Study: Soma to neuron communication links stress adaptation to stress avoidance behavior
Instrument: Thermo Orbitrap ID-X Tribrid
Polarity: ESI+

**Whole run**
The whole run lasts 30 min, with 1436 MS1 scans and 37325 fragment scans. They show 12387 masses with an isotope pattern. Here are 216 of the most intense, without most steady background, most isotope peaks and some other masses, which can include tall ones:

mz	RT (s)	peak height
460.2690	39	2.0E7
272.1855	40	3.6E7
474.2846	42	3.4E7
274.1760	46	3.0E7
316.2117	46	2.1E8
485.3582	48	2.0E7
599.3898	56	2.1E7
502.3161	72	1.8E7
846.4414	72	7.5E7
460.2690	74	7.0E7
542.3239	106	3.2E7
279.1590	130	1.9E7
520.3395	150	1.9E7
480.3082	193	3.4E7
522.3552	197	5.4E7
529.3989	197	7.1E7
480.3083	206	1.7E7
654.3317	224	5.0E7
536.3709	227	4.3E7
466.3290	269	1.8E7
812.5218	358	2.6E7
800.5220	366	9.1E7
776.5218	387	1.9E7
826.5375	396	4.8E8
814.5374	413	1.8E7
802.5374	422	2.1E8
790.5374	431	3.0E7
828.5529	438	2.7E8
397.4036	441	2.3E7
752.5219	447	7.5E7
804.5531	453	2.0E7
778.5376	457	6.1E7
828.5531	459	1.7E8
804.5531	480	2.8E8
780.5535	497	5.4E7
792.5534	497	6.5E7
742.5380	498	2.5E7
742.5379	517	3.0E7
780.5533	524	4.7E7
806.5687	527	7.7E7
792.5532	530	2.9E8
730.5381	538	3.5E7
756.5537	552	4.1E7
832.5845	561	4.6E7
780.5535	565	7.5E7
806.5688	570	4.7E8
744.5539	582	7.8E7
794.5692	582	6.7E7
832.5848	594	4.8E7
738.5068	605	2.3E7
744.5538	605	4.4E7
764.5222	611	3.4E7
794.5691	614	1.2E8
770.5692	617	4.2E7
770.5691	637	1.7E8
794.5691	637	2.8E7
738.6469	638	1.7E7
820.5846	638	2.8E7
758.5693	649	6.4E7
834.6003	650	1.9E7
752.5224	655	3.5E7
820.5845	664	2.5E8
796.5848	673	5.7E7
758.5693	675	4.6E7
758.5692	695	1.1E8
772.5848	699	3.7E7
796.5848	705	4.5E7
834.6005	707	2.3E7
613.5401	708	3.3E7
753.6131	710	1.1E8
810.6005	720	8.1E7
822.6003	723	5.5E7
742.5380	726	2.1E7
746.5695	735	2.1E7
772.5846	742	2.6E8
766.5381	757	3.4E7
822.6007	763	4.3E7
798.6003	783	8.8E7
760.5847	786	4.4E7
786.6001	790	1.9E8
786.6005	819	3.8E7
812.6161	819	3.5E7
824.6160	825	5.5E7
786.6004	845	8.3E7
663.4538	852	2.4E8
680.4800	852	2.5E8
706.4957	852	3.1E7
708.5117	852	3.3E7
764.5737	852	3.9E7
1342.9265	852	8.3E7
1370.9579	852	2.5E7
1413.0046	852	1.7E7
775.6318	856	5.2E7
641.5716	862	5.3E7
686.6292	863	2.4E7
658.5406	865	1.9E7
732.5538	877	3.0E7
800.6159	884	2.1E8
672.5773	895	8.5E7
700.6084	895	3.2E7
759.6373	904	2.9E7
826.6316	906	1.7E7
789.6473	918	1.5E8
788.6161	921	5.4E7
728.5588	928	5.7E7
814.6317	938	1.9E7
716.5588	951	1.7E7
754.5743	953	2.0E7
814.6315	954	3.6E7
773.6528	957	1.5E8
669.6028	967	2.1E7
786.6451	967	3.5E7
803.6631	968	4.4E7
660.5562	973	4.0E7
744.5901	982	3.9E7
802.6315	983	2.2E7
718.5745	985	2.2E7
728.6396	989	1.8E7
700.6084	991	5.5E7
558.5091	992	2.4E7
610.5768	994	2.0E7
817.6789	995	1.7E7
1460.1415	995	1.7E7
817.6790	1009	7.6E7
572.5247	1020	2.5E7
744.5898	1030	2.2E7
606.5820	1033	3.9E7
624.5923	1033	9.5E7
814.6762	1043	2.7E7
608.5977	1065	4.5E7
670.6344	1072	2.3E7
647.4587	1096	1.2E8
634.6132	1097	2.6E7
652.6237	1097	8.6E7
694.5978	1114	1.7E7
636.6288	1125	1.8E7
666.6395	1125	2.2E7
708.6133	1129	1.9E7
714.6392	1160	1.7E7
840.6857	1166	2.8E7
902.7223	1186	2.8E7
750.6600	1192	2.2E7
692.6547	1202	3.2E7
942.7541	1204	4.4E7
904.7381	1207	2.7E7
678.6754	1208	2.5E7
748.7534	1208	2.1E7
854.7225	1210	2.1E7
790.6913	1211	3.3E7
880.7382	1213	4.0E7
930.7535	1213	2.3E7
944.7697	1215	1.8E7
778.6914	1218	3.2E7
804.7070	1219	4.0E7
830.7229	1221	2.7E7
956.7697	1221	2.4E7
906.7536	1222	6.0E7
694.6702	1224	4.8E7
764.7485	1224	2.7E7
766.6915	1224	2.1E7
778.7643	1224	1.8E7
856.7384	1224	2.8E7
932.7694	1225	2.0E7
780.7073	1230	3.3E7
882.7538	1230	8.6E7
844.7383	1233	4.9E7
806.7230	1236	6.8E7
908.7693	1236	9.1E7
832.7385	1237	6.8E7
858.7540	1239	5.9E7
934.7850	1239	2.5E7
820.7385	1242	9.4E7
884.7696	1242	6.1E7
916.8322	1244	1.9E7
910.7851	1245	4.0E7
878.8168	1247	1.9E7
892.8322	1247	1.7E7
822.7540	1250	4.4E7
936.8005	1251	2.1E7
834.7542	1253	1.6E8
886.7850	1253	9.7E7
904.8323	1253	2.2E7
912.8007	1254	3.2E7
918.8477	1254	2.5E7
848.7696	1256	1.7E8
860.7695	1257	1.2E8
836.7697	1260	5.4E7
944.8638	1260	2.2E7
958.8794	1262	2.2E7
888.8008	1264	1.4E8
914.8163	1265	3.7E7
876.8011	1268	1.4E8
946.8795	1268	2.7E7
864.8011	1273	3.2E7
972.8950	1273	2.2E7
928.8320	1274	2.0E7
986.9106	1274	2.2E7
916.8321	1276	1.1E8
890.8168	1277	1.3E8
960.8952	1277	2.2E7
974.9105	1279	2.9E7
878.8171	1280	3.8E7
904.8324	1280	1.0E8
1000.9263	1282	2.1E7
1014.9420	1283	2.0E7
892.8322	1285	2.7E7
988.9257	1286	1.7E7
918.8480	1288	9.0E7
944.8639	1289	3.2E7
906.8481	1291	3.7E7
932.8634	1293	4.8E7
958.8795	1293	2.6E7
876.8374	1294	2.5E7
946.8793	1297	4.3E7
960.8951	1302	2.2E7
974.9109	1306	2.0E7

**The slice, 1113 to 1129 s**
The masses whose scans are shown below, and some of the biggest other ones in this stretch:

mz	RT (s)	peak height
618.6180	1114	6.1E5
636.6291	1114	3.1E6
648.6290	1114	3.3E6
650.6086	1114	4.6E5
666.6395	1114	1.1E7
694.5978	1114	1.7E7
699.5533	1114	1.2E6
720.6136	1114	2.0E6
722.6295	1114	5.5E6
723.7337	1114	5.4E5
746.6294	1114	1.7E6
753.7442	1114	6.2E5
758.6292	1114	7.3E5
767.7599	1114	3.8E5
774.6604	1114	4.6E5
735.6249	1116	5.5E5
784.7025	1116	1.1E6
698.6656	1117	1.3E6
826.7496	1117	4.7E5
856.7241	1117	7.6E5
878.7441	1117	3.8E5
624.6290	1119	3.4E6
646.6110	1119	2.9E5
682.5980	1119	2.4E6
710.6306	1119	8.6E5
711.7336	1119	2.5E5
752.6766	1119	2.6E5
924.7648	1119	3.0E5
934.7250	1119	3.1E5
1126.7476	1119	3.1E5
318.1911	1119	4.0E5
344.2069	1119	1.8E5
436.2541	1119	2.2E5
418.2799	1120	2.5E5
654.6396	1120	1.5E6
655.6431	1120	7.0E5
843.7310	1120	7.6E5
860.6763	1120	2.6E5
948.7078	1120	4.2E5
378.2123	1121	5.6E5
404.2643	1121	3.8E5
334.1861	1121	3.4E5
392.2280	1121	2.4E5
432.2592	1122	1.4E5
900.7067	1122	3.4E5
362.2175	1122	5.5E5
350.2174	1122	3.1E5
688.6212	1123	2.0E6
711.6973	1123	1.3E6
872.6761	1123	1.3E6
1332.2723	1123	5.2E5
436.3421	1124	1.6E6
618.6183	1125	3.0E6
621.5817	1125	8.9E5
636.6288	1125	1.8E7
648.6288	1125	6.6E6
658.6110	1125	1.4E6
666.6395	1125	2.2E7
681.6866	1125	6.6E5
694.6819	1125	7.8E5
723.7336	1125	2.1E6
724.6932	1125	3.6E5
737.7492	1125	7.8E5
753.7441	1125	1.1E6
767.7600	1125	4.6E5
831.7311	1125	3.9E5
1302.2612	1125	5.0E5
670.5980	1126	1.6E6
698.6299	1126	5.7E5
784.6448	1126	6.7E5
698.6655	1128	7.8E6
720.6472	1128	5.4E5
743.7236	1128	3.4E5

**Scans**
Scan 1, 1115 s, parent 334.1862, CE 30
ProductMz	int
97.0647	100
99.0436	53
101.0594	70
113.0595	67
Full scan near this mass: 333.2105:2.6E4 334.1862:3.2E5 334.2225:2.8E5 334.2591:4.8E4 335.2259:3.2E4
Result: Composition C15H28NO7+; not identified further.
Fragment ions:
m/z 97.0647 C6H9O+
m/z 99.0436 C5H7O2+
m/z 101.0594 C5H9O2+
m/z 113.0595 C6H9O2+

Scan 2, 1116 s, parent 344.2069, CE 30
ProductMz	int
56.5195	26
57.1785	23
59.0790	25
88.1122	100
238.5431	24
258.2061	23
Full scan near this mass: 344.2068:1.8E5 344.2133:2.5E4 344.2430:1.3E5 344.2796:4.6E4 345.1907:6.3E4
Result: Ion formula probably C17H30NO6+. This ion alone may not settle the call. The spectrum may be mixed.
Fragment ions:
m/z 88.1122 C5H14N+
m/z 258.2061 C14H28NO3+ (loss of C3H2O3)

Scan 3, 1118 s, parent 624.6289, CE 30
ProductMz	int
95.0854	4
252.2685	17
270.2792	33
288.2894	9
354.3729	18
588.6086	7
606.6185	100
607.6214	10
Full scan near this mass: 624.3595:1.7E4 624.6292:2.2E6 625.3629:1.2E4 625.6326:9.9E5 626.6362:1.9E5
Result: Likely formula C40H81NO3 ([M+H]+, ion C40H82NO3+). Likely class: Sphingolipids.
Fragment ions:
m/z 252.2685 C17H34N+
m/z 270.2792 C17H36NO+
m/z 288.2894 C17H38NO2+
m/z 354.3729 C23H48NO+
m/z 606.6185 C40H80NO2+ (loss of H2O)

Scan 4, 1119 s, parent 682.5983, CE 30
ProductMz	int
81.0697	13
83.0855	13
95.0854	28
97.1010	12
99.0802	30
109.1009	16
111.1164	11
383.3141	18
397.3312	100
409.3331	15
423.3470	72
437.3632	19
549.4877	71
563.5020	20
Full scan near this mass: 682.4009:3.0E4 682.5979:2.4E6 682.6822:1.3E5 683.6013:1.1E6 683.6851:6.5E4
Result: Lipid: TG 38:1 (C41H76O6, [M+NH4]+).
Fragment ions:
m/z 81.0697 C6H9+
m/z 83.0855 C6H11+
m/z 95.0854 C7H11+
m/z 97.1010 C7H13+
m/z 99.0802 C6H11O+
m/z 109.1009 C8H13+
m/z 111.1164 C8H15+
m/z 383.3141 C23H43O4+
m/z 397.3312 C24H45O4+
m/z 423.3470 C26H47O4+
m/z 549.4877 C35H65O4+
m/z 563.5020 C36H67O4+

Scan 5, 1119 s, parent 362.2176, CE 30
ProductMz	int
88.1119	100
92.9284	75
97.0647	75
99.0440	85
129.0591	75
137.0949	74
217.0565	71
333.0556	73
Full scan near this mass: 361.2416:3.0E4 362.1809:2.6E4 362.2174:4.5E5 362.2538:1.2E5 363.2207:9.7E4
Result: Ion formula probably C17H32NO7+. This scan alone may not settle the call.
Fragment ions:
m/z 88.1119 C5H14N+
m/z 97.0647 C6H9O+
m/z 99.0440 C5H7O2+
m/z 137.0949 C9H13O+

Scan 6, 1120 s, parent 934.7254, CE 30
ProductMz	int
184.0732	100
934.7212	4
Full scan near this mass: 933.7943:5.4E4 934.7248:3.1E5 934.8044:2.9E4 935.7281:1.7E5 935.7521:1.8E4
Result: Likely formula C55H100NO8P ([M+H]+, ion C55H101NO8P+). Likely class: Glycerophospholipids.
Fragment ions:
m/z 184.0732 C5H15NO4P+
m/z 934.7212 C55H101NO8P+ (precursor)

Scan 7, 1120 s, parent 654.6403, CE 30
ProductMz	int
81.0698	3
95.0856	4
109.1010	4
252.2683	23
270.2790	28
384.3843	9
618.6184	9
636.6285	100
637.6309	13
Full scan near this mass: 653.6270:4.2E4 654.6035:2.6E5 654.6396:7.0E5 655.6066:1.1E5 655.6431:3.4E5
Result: Likely formula C41H83NO4 ([M+H]+, ion C41H84NO4+). Likely class: Sphingolipids.
Fragment ions:
m/z 95.0856 C7H11+
m/z 252.2683 C17H34N+
m/z 270.2790 C17H36NO+
m/z 618.6184 C41H80NO2+ (loss of 2 H2O)
m/z 636.6285 C41H82NO3+ (loss of H2O)

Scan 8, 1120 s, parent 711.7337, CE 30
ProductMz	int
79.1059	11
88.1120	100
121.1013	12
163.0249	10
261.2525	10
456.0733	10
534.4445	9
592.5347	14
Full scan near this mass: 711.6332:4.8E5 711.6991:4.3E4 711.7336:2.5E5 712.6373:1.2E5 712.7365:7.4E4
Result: Ranked ion formulas (unconfirmed): C45H95N2O3+ 0.52. If right, neutral C45H94N2O3, [M+H]+. Assuming C45H95N2O3+: assigned ions: 261.2525 C14H33N2O2+, 121.1013 C9H13+, 88.1120 C5H14N+. The spectrum may be mixed.

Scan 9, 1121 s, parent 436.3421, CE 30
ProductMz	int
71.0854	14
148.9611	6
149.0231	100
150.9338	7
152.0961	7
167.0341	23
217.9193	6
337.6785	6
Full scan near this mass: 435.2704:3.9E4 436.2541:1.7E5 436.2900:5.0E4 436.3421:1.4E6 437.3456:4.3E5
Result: Likely formula C26H42O4 ([M+NH4]+, ion C26H46NO4+). Likely class: Benzene and substituted derivatives.
Fragment ions:
m/z 71.0854 C5H11+
m/z 149.0231 C8H5O3+
m/z 167.0341 C8H7O4+
Ranked candidates for C26H42O4 [M+NH4]+:
Dinonyl phthalate, CCCCCCCCCOC(=O)c1ccccc1C(=O)OCCCCCCCCC 11%
Octyl decyl phthalate, CCCCCCCCCCOC(=O)c1ccccc1C(=O)OCCCCCCCC 5%
1-O-heptyl 2-O-undecyl benzene-1,2-dicarboxylate, CCCCCCCCCCCOC(=O)c1ccccc1C(=O)OCCCCCCC 4%
bis(2-ethylheptyl) benzene-1,2-dicarboxylate, CCCCCC(CC)COC(=O)c1ccccc1C(=O)OCC(CC)CCCCC 3%
other 77%

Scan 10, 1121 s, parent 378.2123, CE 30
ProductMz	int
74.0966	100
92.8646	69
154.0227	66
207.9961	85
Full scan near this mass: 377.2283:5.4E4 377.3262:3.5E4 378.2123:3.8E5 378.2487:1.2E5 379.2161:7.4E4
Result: Composition C17H32NO8+; not identified further. This scan alone may not settle the call. Much of the strong signal is not assigned to this ion.

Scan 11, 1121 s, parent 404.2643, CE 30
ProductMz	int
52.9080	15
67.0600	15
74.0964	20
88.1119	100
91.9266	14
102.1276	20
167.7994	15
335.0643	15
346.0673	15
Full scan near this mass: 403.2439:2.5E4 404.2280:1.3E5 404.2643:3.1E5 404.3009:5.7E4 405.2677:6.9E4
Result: Ion formula probably C20H38NO7+. This scan alone may not settle the call.
Fragment ions:
m/z 74.0964 C4H12N+
m/z 88.1119 C5H14N+
m/z 102.1276 C6H16N+

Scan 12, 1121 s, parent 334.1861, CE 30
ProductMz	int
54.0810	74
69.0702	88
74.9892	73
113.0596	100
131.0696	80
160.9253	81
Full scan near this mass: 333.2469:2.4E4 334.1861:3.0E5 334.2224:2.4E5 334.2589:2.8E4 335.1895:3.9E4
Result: Ion formula probably C15H28NO7+. This scan alone may not settle the call.
Fragment ions:
m/z 69.0702 C5H9+
m/z 113.0596 C6H9O2+
m/z 131.0696 C6H11O3+

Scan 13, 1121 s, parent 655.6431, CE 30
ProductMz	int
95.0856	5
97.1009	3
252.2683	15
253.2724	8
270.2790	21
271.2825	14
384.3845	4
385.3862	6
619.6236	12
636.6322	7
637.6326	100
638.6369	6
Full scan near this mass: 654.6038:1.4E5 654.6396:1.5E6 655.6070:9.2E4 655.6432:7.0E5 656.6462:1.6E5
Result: Composition C41H84NO4+; not identified further. What was isolated is the M+1 isotope of that ion.

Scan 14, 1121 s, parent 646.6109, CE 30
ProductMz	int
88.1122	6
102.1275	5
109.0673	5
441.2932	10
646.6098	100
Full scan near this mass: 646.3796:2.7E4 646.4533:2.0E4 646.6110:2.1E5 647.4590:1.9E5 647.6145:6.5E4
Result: Appears at about the same time as scan 3, and together they fit one molecule, C40H81NO3, as [M+H]+ there and [M+Na]+ here. The ion is then C40H81NNaO3+.

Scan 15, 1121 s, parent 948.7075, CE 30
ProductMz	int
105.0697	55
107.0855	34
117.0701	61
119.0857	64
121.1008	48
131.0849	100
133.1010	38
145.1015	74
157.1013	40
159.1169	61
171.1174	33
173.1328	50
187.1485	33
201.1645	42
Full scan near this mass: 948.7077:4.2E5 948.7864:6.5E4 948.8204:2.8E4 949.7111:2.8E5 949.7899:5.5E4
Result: Composition C62H94NO6+; not identified further. Likely class: Glycerolipids.
Fragment ions:
m/z 105.0697 C8H9+
m/z 107.0855 C8H11+
m/z 117.0701 C9H9+
m/z 119.0857 C9H11+
m/z 121.1008 C9H13+
m/z 131.0849 C10H11+
m/z 133.1010 C10H13+
m/z 145.1015 C11H13+
m/z 157.1013 C12H13+
m/z 159.1169 C12H15+
m/z 171.1174 C13H15+
m/z 173.1328 C13H17+
m/z 187.1485 C14H19+

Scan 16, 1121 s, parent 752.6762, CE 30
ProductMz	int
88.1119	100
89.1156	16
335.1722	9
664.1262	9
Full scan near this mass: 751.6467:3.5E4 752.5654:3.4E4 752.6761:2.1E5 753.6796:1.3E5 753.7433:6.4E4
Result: Ion formula probably C46H90NO6+. This scan alone may not settle the call.
Fragment ions:
m/z 88.1119 C5H14N+

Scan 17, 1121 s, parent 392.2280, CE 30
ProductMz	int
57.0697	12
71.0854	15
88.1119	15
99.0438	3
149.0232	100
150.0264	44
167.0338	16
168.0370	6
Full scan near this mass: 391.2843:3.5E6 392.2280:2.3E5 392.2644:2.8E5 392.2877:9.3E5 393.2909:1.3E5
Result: Ion formula probably C18H34NO8+. This ion alone may not settle the call. The spectrum may be mixed.
Fragment ions:
m/z 57.0697 C4H9+
m/z 71.0854 C5H11+
m/z 88.1119 C5H14N+
m/z 149.0232 C8H5O3+
m/z 167.0338 C8H7O4+

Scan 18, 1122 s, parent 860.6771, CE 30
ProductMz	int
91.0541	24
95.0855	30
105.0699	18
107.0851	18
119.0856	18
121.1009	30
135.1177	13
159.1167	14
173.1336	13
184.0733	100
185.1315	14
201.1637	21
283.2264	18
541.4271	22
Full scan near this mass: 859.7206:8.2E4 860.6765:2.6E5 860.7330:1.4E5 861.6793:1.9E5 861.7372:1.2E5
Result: Small ions: 159.1167 C12H15+, 121.1009 C9H13+, 119.0856 C9H11+, 107.0851 C8H11+, 105.0699 C8H9+, 95.0855 C7H11+, 91.0541 C7H7+.

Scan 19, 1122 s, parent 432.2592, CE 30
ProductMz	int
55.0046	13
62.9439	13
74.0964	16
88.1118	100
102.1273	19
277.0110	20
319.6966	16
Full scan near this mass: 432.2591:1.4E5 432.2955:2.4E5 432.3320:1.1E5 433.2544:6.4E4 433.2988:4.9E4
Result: Small ions: 102.1273 C6H16N+, 88.1118 C5H14N+, 74.0964 C4H12N+. The spectrum may be mixed.

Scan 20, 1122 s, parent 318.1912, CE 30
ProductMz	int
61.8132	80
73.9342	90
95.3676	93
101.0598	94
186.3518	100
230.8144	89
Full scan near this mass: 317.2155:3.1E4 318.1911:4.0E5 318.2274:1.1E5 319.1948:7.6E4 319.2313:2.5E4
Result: Ion formula probably C15H28NO6+. This scan alone may not settle the call. Much of the strong signal is not assigned to this ion.

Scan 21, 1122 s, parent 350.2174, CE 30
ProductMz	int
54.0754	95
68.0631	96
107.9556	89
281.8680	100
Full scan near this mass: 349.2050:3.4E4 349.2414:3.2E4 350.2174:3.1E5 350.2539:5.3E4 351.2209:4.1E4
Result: Composition C16H32NO7+; not identified further. This scan alone may not settle the call. Much of the strong signal is not assigned to this ion.

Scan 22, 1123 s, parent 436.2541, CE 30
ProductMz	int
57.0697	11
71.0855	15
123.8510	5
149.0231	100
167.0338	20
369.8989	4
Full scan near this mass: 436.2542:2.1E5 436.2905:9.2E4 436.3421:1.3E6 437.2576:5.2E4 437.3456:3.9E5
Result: Small ions: 71.0855 C5H11+, 57.0697 C4H9+. The spectrum may be mixed.

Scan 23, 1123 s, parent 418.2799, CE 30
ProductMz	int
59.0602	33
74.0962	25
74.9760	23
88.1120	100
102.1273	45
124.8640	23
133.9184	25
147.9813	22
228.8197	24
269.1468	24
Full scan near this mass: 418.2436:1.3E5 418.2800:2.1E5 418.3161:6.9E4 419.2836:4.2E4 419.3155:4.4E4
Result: Ion formula probably C21H40NO7+. This scan alone may not settle the call. The spectrum may be mixed.
Fragment ions:
m/z 74.0962 C4H12N+
m/z 88.1120 C5H14N+
m/z 102.1273 C6H16N+

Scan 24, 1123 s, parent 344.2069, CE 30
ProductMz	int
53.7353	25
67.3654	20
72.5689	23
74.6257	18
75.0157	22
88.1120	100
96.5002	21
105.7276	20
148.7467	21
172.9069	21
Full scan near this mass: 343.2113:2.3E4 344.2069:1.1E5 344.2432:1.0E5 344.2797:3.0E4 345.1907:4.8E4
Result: Ion formula probably C17H30NO6+. This ion alone may not settle the call. Much of the strong signal is not assigned to this ion. The spectrum may be mixed.

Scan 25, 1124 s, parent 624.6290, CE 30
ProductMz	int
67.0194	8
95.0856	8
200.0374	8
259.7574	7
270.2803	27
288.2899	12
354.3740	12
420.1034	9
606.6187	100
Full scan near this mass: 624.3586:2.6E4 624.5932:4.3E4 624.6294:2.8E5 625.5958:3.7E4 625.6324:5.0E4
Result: Likely formula C40H81NO3 ([M+H]+, ion C40H82NO3+). Likely class: Sphingolipids.
Fragment ions:
m/z 95.0856 C7H11+
m/z 288.2899 C17H38NO2+
m/z 606.6187 C40H80NO2+ (loss of H2O)

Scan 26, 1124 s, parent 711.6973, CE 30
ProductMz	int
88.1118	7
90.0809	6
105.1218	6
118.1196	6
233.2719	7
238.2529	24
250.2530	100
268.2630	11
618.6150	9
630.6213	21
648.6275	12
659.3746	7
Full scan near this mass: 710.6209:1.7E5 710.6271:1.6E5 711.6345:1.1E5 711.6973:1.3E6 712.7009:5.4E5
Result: Likely formula C44H87NO4 ([M+NH4]+, ion C44H91N2O4+). Likely class: Sphingolipids.
Fragment ions:
m/z 88.1118 C5H14N+
m/z 238.2529 C16H32N+
m/z 250.2530 C17H32N+
m/z 268.2630 C17H34NO+
m/z 648.6275 C42H82NO3+

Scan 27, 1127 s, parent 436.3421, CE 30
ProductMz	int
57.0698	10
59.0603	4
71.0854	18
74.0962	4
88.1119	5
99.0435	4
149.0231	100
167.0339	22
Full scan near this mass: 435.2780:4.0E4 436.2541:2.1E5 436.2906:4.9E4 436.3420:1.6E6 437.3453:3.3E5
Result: Likely formula C26H42O4 ([M+NH4]+, ion C26H46NO4+). Likely class: Benzene and substituted derivatives.
Fragment ions:
m/z 57.0698 C4H9+
m/z 71.0854 C5H11+
m/z 149.0231 C8H5O3+
m/z 167.0339 C8H7O4+

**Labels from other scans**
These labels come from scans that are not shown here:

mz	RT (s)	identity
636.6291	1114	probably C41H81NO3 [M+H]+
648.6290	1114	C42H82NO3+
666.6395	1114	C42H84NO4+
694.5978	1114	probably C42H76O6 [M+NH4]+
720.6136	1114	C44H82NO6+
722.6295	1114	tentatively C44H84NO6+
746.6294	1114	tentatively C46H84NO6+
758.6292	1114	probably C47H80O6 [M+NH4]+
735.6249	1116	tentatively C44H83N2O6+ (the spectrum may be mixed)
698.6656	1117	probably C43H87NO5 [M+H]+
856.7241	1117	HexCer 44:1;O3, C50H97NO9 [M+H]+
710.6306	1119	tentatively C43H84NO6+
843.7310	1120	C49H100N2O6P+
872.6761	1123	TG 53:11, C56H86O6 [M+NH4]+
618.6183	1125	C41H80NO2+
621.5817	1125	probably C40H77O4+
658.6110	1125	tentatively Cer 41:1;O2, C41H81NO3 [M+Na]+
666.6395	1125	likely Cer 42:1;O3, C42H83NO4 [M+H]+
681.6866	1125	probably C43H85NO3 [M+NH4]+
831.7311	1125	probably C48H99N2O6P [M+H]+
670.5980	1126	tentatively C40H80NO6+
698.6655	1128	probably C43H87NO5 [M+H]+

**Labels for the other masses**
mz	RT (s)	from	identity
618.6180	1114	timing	probably [M+H-H2O]+ of the molecule that gives 636.6291 (C41H81NO3)
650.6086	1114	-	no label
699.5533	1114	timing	probably [M+Na]+ of the molecule that gives 694.5978 (C42H76O6)
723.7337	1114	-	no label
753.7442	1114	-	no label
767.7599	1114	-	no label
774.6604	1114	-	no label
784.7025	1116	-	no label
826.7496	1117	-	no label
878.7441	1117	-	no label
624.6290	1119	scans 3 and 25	probably C40H81NO3 [M+H]+
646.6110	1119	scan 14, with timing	probably [M+Na]+ of the molecule that gives 624.6290 (C40H81NO3)
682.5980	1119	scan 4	TG 38:1, C41H76O6 [M+NH4]+
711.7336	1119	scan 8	no label
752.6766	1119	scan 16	tentatively C46H90NO6+
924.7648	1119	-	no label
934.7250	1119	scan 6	probably C55H100NO8P [M+H]+
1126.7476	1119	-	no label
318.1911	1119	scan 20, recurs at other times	tentatively C15H28NO6+ (the spectrum may be mixed) (perhaps background, or a peak's tail)
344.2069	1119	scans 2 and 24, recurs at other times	tentatively C17H30NO6+ (the spectrum may be mixed) (perhaps background, or a peak's tail)
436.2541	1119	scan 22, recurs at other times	no label (perhaps background, or a peak's tail)
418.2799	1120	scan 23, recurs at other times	tentatively C21H40NO7+ (the spectrum may be mixed) (perhaps background, or a peak's tail)
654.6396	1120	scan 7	probably C41H83NO4 [M+H]+
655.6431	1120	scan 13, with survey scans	probably an isotope peak of 654.6396
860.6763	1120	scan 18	no label
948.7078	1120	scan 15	C62H94NO6+
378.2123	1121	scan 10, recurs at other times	probably C17H32NO8+ (the spectrum may be mixed) (perhaps background, or a peak's tail)
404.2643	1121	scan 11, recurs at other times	tentatively C20H38NO7+ (perhaps background, or a peak's tail)
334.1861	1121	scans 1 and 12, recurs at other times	C15H28NO7+ (perhaps background, or a peak's tail)
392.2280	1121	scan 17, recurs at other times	tentatively C18H34NO8+ (the spectrum may be mixed) (perhaps background, or a peak's tail)
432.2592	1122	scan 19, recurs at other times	no label (perhaps background, or a peak's tail)
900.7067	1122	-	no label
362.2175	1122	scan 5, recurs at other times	tentatively C17H32NO7+ (perhaps background, or a peak's tail)
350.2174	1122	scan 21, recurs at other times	probably C16H32NO7+ (the spectrum may be mixed) (perhaps background, or a peak's tail)
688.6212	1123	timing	probably [M+Na]+ of the molecule that gives 666.6395 (likely Cer 42:1;O3)
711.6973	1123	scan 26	probably C44H87NO4 [M+NH4]+
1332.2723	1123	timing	probably [2M+H]+ of the molecule that gives 666.6395 (likely Cer 42:1;O3)
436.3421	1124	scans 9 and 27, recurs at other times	probably C26H42O4 [M+NH4]+ (perhaps background, or a peak's tail)
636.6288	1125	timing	probably [M+H]+ of the molecule that gives 658.6110 (tentatively Cer 41:1;O2)
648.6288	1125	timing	probably [M+H-H2O]+ of the molecule that gives 666.6395 (likely Cer 42:1;O3)
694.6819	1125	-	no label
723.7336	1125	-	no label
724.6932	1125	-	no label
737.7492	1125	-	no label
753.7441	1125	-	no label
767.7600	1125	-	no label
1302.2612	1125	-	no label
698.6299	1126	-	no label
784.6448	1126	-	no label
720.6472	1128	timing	probably [M+Na]+ of the molecule that gives 698.6655 (C43H87NO5)
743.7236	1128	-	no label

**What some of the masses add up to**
- At 1114 s, 2 masses probably come from one molecule, C42H76O6: 694.5978 [M+NH4]+ and 699.5533 [M+Na]+.
- At 1114 s, 2 masses probably come from one molecule, C41H81NO3: 636.6291 [M+H]+ and 618.6180 [M+H-H2O]+.
- At 1119 s, 2 masses probably come from one molecule, C40H81NO3: 624.6290 [M+H]+ and 646.6110 [M+Na]+.
- At 1125 s, 4 masses probably come from one molecule, likely Cer 42:1;O3 (C42H83NO4): 666.6395 [M+H]+, 688.6212 [M+Na]+, 648.6288 [M+H-H2O]+ and 1332.2723 [2M+H]+.
- At 1125 s, 2 masses probably come from one molecule, tentatively Cer 41:1;O2 (C41H81NO3): 658.6110 [M+Na]+ and 636.6288 [M+H]+.
- At 1128 s, 2 masses probably come from one molecule, C43H87NO5: 698.6655 [M+H]+ and 720.6472 [M+Na]+.